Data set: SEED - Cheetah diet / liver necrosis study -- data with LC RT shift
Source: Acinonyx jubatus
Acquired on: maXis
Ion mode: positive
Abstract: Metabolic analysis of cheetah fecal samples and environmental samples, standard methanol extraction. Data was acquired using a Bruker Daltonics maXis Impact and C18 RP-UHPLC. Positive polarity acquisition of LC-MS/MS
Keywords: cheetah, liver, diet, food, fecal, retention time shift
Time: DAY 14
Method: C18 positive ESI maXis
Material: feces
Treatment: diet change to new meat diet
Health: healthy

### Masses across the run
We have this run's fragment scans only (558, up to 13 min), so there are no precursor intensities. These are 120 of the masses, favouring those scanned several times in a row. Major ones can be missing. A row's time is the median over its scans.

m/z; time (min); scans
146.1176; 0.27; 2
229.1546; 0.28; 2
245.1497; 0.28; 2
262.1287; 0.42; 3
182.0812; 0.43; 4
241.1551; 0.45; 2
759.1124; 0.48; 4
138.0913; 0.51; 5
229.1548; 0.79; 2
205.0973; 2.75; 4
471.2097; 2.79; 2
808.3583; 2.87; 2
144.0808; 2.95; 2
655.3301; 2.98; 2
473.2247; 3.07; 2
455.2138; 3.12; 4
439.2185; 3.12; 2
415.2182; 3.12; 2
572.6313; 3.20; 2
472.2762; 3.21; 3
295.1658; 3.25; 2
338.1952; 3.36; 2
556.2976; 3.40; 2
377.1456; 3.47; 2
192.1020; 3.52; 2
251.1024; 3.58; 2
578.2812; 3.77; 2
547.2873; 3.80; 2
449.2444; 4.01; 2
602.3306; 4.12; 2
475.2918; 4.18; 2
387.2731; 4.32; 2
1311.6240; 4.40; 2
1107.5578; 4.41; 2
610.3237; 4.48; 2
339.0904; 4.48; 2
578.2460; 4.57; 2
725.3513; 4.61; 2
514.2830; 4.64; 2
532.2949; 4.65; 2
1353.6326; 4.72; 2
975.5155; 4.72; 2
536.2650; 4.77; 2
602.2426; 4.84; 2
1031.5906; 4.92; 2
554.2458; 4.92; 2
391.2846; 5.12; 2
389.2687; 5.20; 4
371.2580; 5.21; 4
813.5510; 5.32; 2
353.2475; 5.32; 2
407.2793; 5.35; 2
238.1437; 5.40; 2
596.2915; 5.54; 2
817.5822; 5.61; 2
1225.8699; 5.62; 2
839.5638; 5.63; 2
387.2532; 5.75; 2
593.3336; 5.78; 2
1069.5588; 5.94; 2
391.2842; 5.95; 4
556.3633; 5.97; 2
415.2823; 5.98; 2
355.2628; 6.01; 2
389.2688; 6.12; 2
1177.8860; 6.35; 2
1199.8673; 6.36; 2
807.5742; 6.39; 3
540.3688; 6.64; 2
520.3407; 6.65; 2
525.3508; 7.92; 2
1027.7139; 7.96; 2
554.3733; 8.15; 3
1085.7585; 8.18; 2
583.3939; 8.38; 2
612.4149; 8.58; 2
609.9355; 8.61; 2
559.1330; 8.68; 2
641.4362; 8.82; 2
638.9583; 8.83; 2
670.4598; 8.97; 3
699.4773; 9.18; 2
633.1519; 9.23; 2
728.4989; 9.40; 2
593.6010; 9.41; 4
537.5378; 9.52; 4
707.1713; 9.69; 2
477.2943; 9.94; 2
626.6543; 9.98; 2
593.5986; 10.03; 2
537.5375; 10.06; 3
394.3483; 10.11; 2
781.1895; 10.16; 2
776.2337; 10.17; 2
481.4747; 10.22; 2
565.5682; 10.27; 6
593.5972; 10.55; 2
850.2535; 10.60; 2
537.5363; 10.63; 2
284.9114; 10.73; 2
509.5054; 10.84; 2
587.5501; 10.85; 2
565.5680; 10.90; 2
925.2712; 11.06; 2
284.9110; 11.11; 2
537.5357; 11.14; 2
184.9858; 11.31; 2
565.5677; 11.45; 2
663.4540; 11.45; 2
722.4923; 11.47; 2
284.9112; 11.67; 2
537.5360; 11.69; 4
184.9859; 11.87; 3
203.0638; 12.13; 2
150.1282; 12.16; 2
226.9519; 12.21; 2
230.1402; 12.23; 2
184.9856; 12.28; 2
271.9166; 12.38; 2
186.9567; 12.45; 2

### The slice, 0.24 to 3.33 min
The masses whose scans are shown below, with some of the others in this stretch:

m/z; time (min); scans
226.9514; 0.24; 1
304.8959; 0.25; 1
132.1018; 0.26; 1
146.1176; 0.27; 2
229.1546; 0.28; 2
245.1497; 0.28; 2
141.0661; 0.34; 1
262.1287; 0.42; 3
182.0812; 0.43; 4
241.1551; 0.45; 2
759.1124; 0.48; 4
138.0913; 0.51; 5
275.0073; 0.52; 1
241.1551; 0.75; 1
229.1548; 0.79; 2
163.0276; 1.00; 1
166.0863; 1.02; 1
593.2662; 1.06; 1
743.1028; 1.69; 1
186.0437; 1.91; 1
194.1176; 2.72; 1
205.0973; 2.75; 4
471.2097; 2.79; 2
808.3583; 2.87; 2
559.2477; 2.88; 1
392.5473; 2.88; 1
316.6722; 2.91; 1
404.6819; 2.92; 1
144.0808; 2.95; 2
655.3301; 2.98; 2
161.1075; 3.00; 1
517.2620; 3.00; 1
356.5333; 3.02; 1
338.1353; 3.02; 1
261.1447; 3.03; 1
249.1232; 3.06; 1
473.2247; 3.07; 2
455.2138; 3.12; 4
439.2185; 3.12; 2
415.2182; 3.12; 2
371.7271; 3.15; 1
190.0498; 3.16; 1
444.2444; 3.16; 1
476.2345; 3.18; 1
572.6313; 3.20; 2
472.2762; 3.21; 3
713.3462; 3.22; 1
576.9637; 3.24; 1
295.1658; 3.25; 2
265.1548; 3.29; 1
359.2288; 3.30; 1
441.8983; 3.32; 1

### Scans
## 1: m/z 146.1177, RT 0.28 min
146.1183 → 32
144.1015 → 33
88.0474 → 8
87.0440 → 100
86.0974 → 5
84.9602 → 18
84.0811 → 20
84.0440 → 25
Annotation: Tentatively Acetylcholine, CC(=O)OCC[N+](C)(C)C (C7H16NO2, [M]+). Confidence 0.56.
Annotated peaks:
m/z 84.0440 C4H6NO+
m/z 84.0811 C5H10N+ (C2H6O2 lost)
m/z 86.0974 C5H12N+ (C2H4O2 lost)
m/z 87.0440 C4H7O2+ (C3H9N lost)
m/z 146.1183 C7H16NO2+ precursor
Structure candidates for C7H16NO2 [M]+, most likely first:
Acetylcholine, CC(=O)OCC[N+](C)(C)C 56%
Deoxycarnitine, C[N+](C)(C)CCCC(=O)O 9%
other 35%

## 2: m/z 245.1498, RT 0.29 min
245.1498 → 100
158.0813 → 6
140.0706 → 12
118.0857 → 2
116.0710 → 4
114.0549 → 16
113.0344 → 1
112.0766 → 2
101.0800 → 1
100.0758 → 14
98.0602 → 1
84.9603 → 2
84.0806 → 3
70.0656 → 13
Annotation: Likely formula C11H21N2O4 ([M]+, ion C11H21N2O4+). Confidence 0.91. Class: Carboxylic acids and derivatives.
Annotated peaks:
m/z 70.0656 C4H8N+
m/z 84.0806 C5H10N+
m/z 98.0602 C5H8NO+
m/z 100.0758 C5H10NO+
m/z 112.0766 C6H10NO+
m/z 113.0344 C4H5N2O2+
m/z 114.0549 C5H8NO2+
m/z 116.0710 C5H10NO2+
m/z 118.0857 C5H12NO2+
m/z 140.0706 C7H10NO2+
m/z 158.0813 C7H12NO3+ (C4H9NO lost)
m/z 245.1498 C11H21N2O4+ precursor
Structure candidates for C11H21N2O4 [M]+, most likely first:
C[N+](C)(C)C(CO)C(=O)N1CCCC1C(=O)O (in silico) 18%
other 82%

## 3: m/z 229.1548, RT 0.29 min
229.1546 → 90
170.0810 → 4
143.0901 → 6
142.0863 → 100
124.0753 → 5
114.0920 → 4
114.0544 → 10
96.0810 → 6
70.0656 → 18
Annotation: Tentatively Tmap, CC(C(=O)N1CCCC1C(=O)[O-])[N+](C)(C)C (C11H21N2O3, [M]+). Confidence 0.68.
Annotated peaks:
m/z 70.0656 C4H8N+
m/z 96.0810 C6H10N+
m/z 114.0544 C5H8NO2+
m/z 114.0920 C6H12NO+
m/z 124.0753 C7H10NO+
m/z 142.0863 C7H12NO2+ (C4H9NO lost)
m/z 170.0810 C8H12NO3+ (C3H9N lost)
m/z 229.1546 C11H21N2O3+ precursor
Structure candidates, most likely first:
Tmap, CC(C(=O)N1CCCC1C(=O)[O-])[N+](C)(C)C as [M]+ 68%
C[N+](C)(C)CCC(=O)N1CCCC1C(=O)O as [M]+ (in silico) 3%
other 29%

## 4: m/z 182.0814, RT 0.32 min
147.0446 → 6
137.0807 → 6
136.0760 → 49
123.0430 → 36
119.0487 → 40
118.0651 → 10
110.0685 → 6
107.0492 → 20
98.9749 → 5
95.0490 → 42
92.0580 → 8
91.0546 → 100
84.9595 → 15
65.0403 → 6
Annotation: [M+H]+ of C9H11NO3. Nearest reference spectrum Tyrosine, NC(Cc1ccc(O)cc1)C(=O)O; the fit is partial, so an isomer is as likely. (Organic acids and derivatives > Carboxylic acids and derivatives).
Annotated peaks:
m/z 91.0546 C7H7+ (C2H5NO3 lost)
m/z 95.0490 C6H7O+ (C3H5NO2 lost)
m/z 107.0492 C7H7O+ (C2H5NO2 lost)
m/z 119.0487 C8H7O+ (CH5NO2 lost)
m/z 136.0760 C8H10NO+ (CH2O2 lost)

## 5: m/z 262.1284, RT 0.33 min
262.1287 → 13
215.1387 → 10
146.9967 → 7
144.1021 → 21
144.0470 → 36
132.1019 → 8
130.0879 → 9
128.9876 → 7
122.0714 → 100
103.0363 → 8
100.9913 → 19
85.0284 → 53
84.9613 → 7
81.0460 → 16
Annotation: Level 3: CAR 4:1;O2 | C11H19NO6 | [M+H]+. Only the carbons, unsaturation and extra oxygens of the chain are known.
Annotated peaks:
m/z 85.0284 C4H5O2+
m/z 132.1019 C6H14NO2+
m/z 144.1021 C7H14NO2+
m/z 262.1287 C11H20NO6+ precursor

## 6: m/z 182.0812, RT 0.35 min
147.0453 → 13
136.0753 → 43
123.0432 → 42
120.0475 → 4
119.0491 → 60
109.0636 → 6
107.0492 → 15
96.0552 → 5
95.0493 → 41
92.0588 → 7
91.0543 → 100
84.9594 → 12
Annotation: [M+H]+ of Tyrosine (C9H11NO3); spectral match. NC(Cc1ccc(O)cc1)C(=O)O. (Carboxylic acids and derivatives).
Annotated peaks:
m/z 91.0543 C7H7+ benzyl/tropylium
m/z 95.0493 C6H7O+ (C3H5NO2 lost)
m/z 107.0492 C7H7O+ hydroxybenzyl
m/z 119.0491 C8H7O+ (CH5NO2 lost)
m/z 123.0432 C7H7O2+ (C2H5NO lost)
m/z 136.0753 C8H10NO+ tyrosine immonium

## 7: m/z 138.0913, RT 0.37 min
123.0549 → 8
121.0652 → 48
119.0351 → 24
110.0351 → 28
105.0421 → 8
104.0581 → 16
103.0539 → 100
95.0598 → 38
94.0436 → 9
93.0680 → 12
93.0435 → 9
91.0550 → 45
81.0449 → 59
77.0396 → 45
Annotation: Composition C8H12NO+; not identified further. Confidence 1.00. Class: Benzene and substituted derivatives.
Annotated peaks:
m/z 77.0396 C6H5+ (C2H7NO lost)
m/z 91.0550 C7H7+ (CH5NO lost)
m/z 103.0539 C8H7+ (H2O + NH3 lost)
m/z 121.0652 C8H9O+ (NH3 lost)

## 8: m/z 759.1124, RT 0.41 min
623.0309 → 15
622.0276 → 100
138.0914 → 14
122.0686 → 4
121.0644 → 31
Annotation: By mass alone: 138.0914 C8H12NO+, 121.0644 C8H9O+.

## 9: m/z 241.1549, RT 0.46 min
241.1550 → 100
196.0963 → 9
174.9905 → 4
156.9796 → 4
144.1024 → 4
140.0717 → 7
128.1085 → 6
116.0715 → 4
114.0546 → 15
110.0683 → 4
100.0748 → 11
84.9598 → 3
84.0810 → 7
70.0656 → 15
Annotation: Ion formula probably C12H21N2O3+. A better scan would help confirm this. Confidence 0.78.
Annotated peaks:
m/z 70.0656 C4H8N+
m/z 84.0810 C5H10N+
m/z 100.0748 C5H10NO+
m/z 114.0546 C5H8NO2+
m/z 116.0715 C5H10NO2+
m/z 144.1024 C7H14NO2+ (C5H7NO lost)
m/z 196.0963 C10H14NO3+ (C2H7N lost)
m/z 241.1550 C12H21N2O3+ precursor

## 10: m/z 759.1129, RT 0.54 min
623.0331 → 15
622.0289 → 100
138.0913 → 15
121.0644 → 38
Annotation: By mass alone: 138.0913 C8H12NO+, 121.0644 C8H9O+.

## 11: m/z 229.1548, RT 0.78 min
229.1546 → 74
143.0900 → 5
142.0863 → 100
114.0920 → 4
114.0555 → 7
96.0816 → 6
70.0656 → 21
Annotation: Tentatively Tmap, CC(C(=O)N1CCCC1C(=O)[O-])[N+](C)(C)C (C11H21N2O3, [M]+). Confidence 0.68.
Annotated peaks:
m/z 70.0656 C4H8N+
m/z 96.0816 C6H10N+
m/z 114.0555 C5H8NO2+
m/z 114.0920 C6H12NO+
m/z 142.0863 C7H12NO2+ (C4H9NO lost)
m/z 229.1546 C11H21N2O3+ precursor
Structure candidates, most likely first:
Tmap, CC(C(=O)N1CCCC1C(=O)[O-])[N+](C)(C)C as [M]+ 68%
C[N+](C)(C)CCC(=O)N1CCCC1C(=O)O as [M]+ (in silico) 3%
other 29%

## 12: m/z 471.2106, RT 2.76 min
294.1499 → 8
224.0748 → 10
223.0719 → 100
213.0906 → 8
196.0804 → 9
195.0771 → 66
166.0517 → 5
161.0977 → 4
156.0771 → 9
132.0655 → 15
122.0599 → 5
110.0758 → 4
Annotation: By mass alone: 156.0771 C6H10N3O2+, 132.0655 C5H10NO3+.

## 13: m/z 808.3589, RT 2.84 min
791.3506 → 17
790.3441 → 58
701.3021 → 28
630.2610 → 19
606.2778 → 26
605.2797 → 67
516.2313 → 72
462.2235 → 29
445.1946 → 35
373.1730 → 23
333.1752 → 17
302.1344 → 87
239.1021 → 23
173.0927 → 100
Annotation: [M+H]+ of C32H53N7O17; a weak lead is CC(=O)NC1C(O)OC(CO)C(O)C1OC(C)C(=O)NC(C)C(=O)NC(CCC(=O)NC(CCCC(N)C(=O)O)C(=O)NC(C)C(=O)NC(C)C(=O)O)C(=O)O or something close to it. Confidence 0.63. Class: Polypeptides.
Annotated peaks:
m/z 173.0927 C7H13N2O3+
m/z 239.1021 C11H15N2O4+
m/z 302.1344 C12H20N3O6+
m/z 333.1752 C11H23N7O5+•
m/z 462.2235 C23H32N3O7+
m/z 516.2313 C21H34N5O10+
m/z 790.3441 C32H52N7O16+ (H2O lost)

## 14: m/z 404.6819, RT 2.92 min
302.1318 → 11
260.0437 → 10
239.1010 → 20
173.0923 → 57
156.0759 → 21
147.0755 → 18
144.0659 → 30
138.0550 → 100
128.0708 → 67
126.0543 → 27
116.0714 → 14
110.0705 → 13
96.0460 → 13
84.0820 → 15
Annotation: By mass alone: 173.0923 C7H13N2O3+, 144.0659 C6H10NO3+, 138.0550 C7H8NO2+, 128.0708 C6H10NO2+.

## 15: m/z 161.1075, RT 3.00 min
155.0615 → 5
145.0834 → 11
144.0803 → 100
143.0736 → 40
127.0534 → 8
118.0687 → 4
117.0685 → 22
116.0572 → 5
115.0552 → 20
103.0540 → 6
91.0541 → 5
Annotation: Likely Tryptamine, NCCc1c[nH]c2ccccc12 (C10H12N2, [M+H]+). Confidence 0.83. Class: Indoles and derivatives.
Annotated peaks:
m/z 91.0541 C7H7+ (C3H6N2 lost)
m/z 103.0540 C8H7+ (C2H6N2 lost)
m/z 115.0552 C9H7+ (CH6N2 lost)
m/z 143.0736 C10H9N+•
m/z 144.0803 C10H10N+ (NH3 lost)
Structure candidates for C10H12N2 [M+H]+, most likely first:
Tryptamine, NCCc1c[nH]c2ccccc12 83%
other 17%

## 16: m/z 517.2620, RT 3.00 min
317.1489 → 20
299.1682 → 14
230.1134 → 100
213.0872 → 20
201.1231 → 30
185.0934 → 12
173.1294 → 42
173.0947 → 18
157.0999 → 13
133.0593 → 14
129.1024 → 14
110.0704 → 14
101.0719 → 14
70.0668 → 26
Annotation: Likely formula C21H36N6O9 ([M+H]+, ion C21H37N6O9+). Confidence 0.91. Class: Polypeptides. A better scan would help confirm this.
Annotated peaks:
m/z 101.0719 C4H9N2O+
m/z 110.0704 C5H8N3+
m/z 129.1024 C6H13N2O+
m/z 173.0947 C10H11N3+•
m/z 173.1294 C8H17N2O2+
m/z 201.1231 C9H17N2O3+
m/z 213.0872 C9H13N2O4+
m/z 230.1134 C9H16N3O4+
m/z 299.1682 C8H23N6O6+

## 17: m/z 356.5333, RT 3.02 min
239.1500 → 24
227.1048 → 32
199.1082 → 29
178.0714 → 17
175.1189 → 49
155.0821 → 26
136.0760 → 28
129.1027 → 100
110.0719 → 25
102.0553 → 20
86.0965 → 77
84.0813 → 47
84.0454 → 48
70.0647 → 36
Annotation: By mass alone: 155.0821 C7H11N2O2+, 136.0760 C8H10NO+, 129.1027 C6H13N2O+, 102.0553 C4H8NO2+, 86.0965 C5H12N+, 84.0813 C5H10N+, 70.0647 C4H8N+. Commonly read as 136.0760 (tyrosine immonium), 86.0965 (leucine or isoleucine immonium), 84.0813 (lysine or pipecolate immonium), though other structures fit.

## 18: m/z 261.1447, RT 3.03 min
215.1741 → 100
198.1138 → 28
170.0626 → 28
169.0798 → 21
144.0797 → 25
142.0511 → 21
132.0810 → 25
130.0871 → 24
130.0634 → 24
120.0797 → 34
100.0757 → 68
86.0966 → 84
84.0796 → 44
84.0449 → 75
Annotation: Composition C11H21N2O5+; not identified further. Confidence 0.98. Class: Carboxylic acids and derivatives. A better scan would help confirm this.
Annotated peaks:
m/z 84.0449 C4H6NO+
m/z 86.0966 C5H12N+
m/z 100.0757 C5H10NO+
m/z 130.0871 C6H12NO2+
m/z 132.0810 C9H10N+

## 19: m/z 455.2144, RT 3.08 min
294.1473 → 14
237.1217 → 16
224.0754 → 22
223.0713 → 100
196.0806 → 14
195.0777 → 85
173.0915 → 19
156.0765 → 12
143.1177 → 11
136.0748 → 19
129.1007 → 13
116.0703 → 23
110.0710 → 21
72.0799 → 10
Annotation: By mass alone: 173.0915 C7H13N2O3+, 156.0765 C6H10N3O2+, 143.1177 C7H15N2O+, 116.0703 C5H10NO2+, 110.0710 C5H8N3+. Commonly read as 110.0710 (histidine immonium), though other structures fit.

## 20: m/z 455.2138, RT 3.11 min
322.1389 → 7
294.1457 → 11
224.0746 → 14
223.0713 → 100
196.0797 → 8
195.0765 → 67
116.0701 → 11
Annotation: Ion formula probably C20H31N4O8+. Another ion of the same compound would help confirm this. Confidence 0.52.
Annotated peaks:
m/z 116.0701 C5H10NO2+
m/z 195.0765 C9H11N2O3+
m/z 223.0713 C10H11N2O4+
m/z 294.1457 C14H20N3O4+
m/z 322.1389 C15H20N3O5+

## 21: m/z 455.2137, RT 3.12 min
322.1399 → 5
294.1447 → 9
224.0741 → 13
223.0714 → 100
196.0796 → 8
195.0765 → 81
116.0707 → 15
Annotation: Ion formula probably C20H31N4O8+. Another ion of the same compound would help confirm this. Confidence 0.55.
Annotated peaks:
m/z 116.0707 C5H10NO2+
m/z 195.0765 C9H11N2O3+
m/z 223.0714 C10H11N2O4+
m/z 294.1447 C14H20N3O4+
m/z 322.1399 C15H20N3O5+

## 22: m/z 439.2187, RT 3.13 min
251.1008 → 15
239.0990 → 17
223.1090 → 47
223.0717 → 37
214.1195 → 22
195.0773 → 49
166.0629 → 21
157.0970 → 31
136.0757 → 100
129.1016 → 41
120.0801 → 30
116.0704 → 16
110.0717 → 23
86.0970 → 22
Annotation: Likely formula C20H30N4O7 ([M+H]+, ion C20H31N4O7+). Confidence 0.93. Class: Polypeptides. A better scan would help confirm this.
Annotated peaks:
m/z 86.0970 C5H12N+
m/z 110.0717 C5H8N3+
m/z 116.0704 C5H10NO2+
m/z 120.0801 C8H10N+
m/z 129.1016 C6H13N2O+
m/z 136.0757 C8H10NO+
m/z 157.0970 C7H13N2O2+
m/z 166.0629 C9H10O3+•
m/z 195.0773 C9H11N2O3+
m/z 214.1195 C9H16N3O3+
m/z 223.0717 C10H11N2O4+
m/z 239.0990 C6H15N4O6+
Structure candidates for C20H30N4O7 [M+H]+, most likely first:
CC(C)CC(N)C(=O)NC(CO)C(=O)NC(Cc1ccc(O)cc1)C(=O)NCC(=O)O (in silico) 10%
CCC(C)C(N)C(=O)NC(CO)C(=O)NC(Cc1ccc(O)cc1)C(=O)NCC(=O)O (in silico) 5%
other 85%

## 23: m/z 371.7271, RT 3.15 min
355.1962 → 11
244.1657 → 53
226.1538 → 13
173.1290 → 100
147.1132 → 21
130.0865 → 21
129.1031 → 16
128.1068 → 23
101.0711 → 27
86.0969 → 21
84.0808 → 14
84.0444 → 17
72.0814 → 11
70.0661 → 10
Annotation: By mass alone: 147.1132 C6H15N2O2+, 130.0865 C6H12NO2+, 128.1068 C7H14NO+, 101.0711 C4H9N2O+, 86.0969 C5H12N+, 84.0808 C5H10N+, 84.0444 C4H6NO+. Commonly read as 86.0969 (leucine or isoleucine immonium), 84.0444 (glutamate or glutamine fragment), though other structures fit.

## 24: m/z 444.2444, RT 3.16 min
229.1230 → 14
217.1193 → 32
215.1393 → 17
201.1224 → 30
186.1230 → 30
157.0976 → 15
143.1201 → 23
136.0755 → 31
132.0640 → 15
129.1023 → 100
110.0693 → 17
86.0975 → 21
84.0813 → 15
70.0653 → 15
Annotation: Likely formula C19H33N5O7 ([M+H]+, ion C19H34N5O7+). Confidence 0.80.
Annotated peaks:
m/z 70.0653 C4H8N+
m/z 84.0813 C5H10N+
m/z 129.1023 C6H13N2O+
m/z 136.0755 C8H10NO+
m/z 157.0976 C7H13N2O2+
m/z 186.1230 C8H16N3O2+
m/z 215.1393 C10H19N2O3+
m/z 217.1193 C9H17N2O4+
m/z 229.1230 C15H17O2+

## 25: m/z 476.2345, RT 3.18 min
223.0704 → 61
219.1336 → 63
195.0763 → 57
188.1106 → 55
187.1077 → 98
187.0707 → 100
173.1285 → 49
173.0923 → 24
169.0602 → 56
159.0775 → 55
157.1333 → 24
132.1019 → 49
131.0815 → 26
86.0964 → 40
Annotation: Likely formula C19H33N5O9 ([M+H]+, ion C19H34N5O9+). Confidence 0.84.
Annotated peaks:
m/z 86.0964 C5H12N+
m/z 131.0815 C5H11N2O2+
m/z 132.1019 C6H14NO2+
m/z 157.1333 C8H17N2O+
m/z 169.0602 C7H9N2O3+
m/z 173.0923 C7H13N2O3+
m/z 173.1285 C8H17N2O2+
m/z 187.0707 C7H11N2O4+
m/z 187.1077 C8H15N2O3+
m/z 195.0763 C9H11N2O3+
m/z 219.1336 C9H19N2O4+

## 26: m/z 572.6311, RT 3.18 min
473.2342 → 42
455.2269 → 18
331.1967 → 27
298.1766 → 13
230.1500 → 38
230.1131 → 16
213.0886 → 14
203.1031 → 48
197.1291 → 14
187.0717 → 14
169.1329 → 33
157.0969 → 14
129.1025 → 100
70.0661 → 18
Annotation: By mass alone: 157.0969 C7H13N2O2+, 129.1025 C6H13N2O+.

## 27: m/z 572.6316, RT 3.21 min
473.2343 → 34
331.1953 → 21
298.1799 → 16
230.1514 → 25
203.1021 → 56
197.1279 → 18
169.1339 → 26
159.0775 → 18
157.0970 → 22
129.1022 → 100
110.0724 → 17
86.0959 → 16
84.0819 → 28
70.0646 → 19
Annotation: By mass alone: 169.1339 C9H17N2O+, 157.0970 C7H13N2O2+, 129.1022 C6H13N2O+, 86.0959 C5H12N+, 70.0646 C4H8N+. Commonly read as 86.0959 (leucine or isoleucine immonium), 70.0646 (proline immonium), though other structures fit.

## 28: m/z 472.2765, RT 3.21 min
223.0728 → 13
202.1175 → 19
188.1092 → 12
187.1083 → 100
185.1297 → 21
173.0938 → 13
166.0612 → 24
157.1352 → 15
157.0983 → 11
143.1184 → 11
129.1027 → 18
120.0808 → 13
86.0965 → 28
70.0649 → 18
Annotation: Likely formula C21H37N5O7 ([M+H]+, ion C21H38N5O7+). Confidence 0.88. Class: Polypeptides. A better scan would help confirm this.
Annotated peaks:
m/z 70.0649 C4H8N+
m/z 86.0965 C5H12N+
m/z 120.0808 C8H10N+
m/z 129.1027 C6H13N2O+
m/z 143.1184 C7H15N2O+
m/z 166.0612 C7H8N3O2+
m/z 173.0938 C10H11N3+•
m/z 187.1083 C8H15N2O3+

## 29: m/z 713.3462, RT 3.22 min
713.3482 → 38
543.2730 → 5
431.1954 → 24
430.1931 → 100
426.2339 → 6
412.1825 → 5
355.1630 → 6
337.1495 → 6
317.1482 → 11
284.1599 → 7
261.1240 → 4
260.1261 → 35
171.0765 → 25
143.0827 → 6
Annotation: Ion formula probably C30H49N8O12+. Confidence 0.77. Class: Polypeptides.
Annotated peaks:
m/z 171.0765 C7H11N2O3+
m/z 260.1261 C11H14N7O+
m/z 261.1240 C14H17N2O3+
m/z 284.1599 C13H22N3O4+
m/z 355.1630 C16H19N8O2+
m/z 543.2730 C18H39N8O11+
m/z 713.3482 C30H49N8O12+ precursor

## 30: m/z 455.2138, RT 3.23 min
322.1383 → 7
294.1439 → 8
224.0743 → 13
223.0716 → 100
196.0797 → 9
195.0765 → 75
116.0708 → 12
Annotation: Ion formula probably C20H31N4O8+. Another ion of the same compound would help confirm this. Confidence 0.54.
Annotated peaks:
m/z 116.0708 C5H10NO2+
m/z 195.0765 C9H11N2O3+
m/z 223.0716 C10H11N2O4+
m/z 294.1439 C14H20N3O4+

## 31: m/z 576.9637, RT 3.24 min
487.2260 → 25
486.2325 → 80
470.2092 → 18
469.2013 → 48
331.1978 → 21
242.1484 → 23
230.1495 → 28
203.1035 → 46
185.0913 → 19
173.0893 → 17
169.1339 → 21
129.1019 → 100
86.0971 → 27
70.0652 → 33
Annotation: By mass alone: 169.1339 C9H17N2O+, 129.1019 C6H13N2O+, 70.0652 C4H8N+. Commonly read as 70.0652 (proline immonium), though other structures fit.

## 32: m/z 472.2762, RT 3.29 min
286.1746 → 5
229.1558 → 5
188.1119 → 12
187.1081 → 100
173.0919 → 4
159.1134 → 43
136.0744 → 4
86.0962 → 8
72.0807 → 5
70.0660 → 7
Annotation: Ion formula probably C21H38N5O7+. Confidence 0.53.
Annotated peaks:
m/z 70.0660 C4H8N+
m/z 72.0807 C4H10N+
m/z 86.0962 C5H12N+
m/z 159.1134 C7H15N2O2+
m/z 173.0919 C7H13N2O3+
m/z 187.1081 C8H15N2O3+

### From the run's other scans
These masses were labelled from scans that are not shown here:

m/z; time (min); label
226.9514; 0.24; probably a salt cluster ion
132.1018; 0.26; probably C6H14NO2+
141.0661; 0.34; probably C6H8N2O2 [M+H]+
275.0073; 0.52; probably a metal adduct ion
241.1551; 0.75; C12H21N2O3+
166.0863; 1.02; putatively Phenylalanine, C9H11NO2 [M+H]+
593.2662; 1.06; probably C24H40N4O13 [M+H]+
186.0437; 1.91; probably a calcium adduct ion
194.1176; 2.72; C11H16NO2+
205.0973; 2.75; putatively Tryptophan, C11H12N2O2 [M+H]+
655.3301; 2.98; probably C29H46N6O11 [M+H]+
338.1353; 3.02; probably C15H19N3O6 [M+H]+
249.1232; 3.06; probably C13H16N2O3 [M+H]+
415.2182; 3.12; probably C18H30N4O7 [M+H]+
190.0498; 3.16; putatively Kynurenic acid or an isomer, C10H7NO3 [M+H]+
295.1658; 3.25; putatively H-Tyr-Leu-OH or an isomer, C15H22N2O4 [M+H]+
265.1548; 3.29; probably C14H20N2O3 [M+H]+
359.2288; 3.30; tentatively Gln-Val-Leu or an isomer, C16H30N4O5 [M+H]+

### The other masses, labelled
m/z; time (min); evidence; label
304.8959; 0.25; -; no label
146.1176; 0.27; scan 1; tentatively Acetylcholine, C7H16NO2 [M]+
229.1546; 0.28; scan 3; tentatively Tmap, C11H21N2O3 [M]+
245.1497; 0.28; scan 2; probably C11H21N2O4 [M]+
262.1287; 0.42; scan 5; CAR 4:1;O2, C11H19NO6 [M+H]+
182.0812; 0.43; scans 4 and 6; putatively Tyrosine, C9H11NO3 [M+H]+
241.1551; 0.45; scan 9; tentatively C12H21N2O3+
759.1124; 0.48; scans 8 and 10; no label
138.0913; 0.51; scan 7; C8H12NO+
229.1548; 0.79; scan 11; tentatively Tmap, C11H21N2O3 [M]+
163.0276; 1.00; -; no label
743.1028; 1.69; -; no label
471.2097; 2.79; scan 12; no label
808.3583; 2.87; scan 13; tentatively CC(=O)NC1C(O)OC(CO)C(O)C1OC(C)C(=O)NC(C)C(=O)NC(CCC(=O)NC(CCCC(N)C(=O)O)C(=O)NC(C)C(=O)NC(C)C(=O)O)C(=O)O or an isomer, C32H53N7O17 [M+H]+
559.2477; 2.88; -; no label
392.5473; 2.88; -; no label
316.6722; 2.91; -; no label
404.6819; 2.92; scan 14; no label
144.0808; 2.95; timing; probably [M+H-NH3]+ of the molecule that gives 161.1075 (likely Tryptamine)
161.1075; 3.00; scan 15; likely Tryptamine, C10H12N2 [M+H]+
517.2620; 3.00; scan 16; probably C21H36N6O9 [M+H]+
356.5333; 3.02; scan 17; no label
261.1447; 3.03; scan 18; probably C11H21N2O5+
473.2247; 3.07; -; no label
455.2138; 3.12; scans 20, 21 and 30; tentatively C20H31N4O8+
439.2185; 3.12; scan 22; probably C20H30N4O7 [M+H]+
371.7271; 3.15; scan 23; no label
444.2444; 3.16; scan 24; probably C19H33N5O7 [M+H]+
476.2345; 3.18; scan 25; probably C19H33N5O9 [M+H]+
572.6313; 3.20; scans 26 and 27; no label
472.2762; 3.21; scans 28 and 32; probably C21H37N5O7 [M+H]+
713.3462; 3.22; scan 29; tentatively C30H49N8O12+
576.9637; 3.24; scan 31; no label
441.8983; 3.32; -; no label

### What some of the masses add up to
- At 3.00 min, 2 masses probably come from one molecule, likely Tryptamine (C10H12N2): 161.1075 [M+H]+ and 144.0808 [M+H-NH3]+.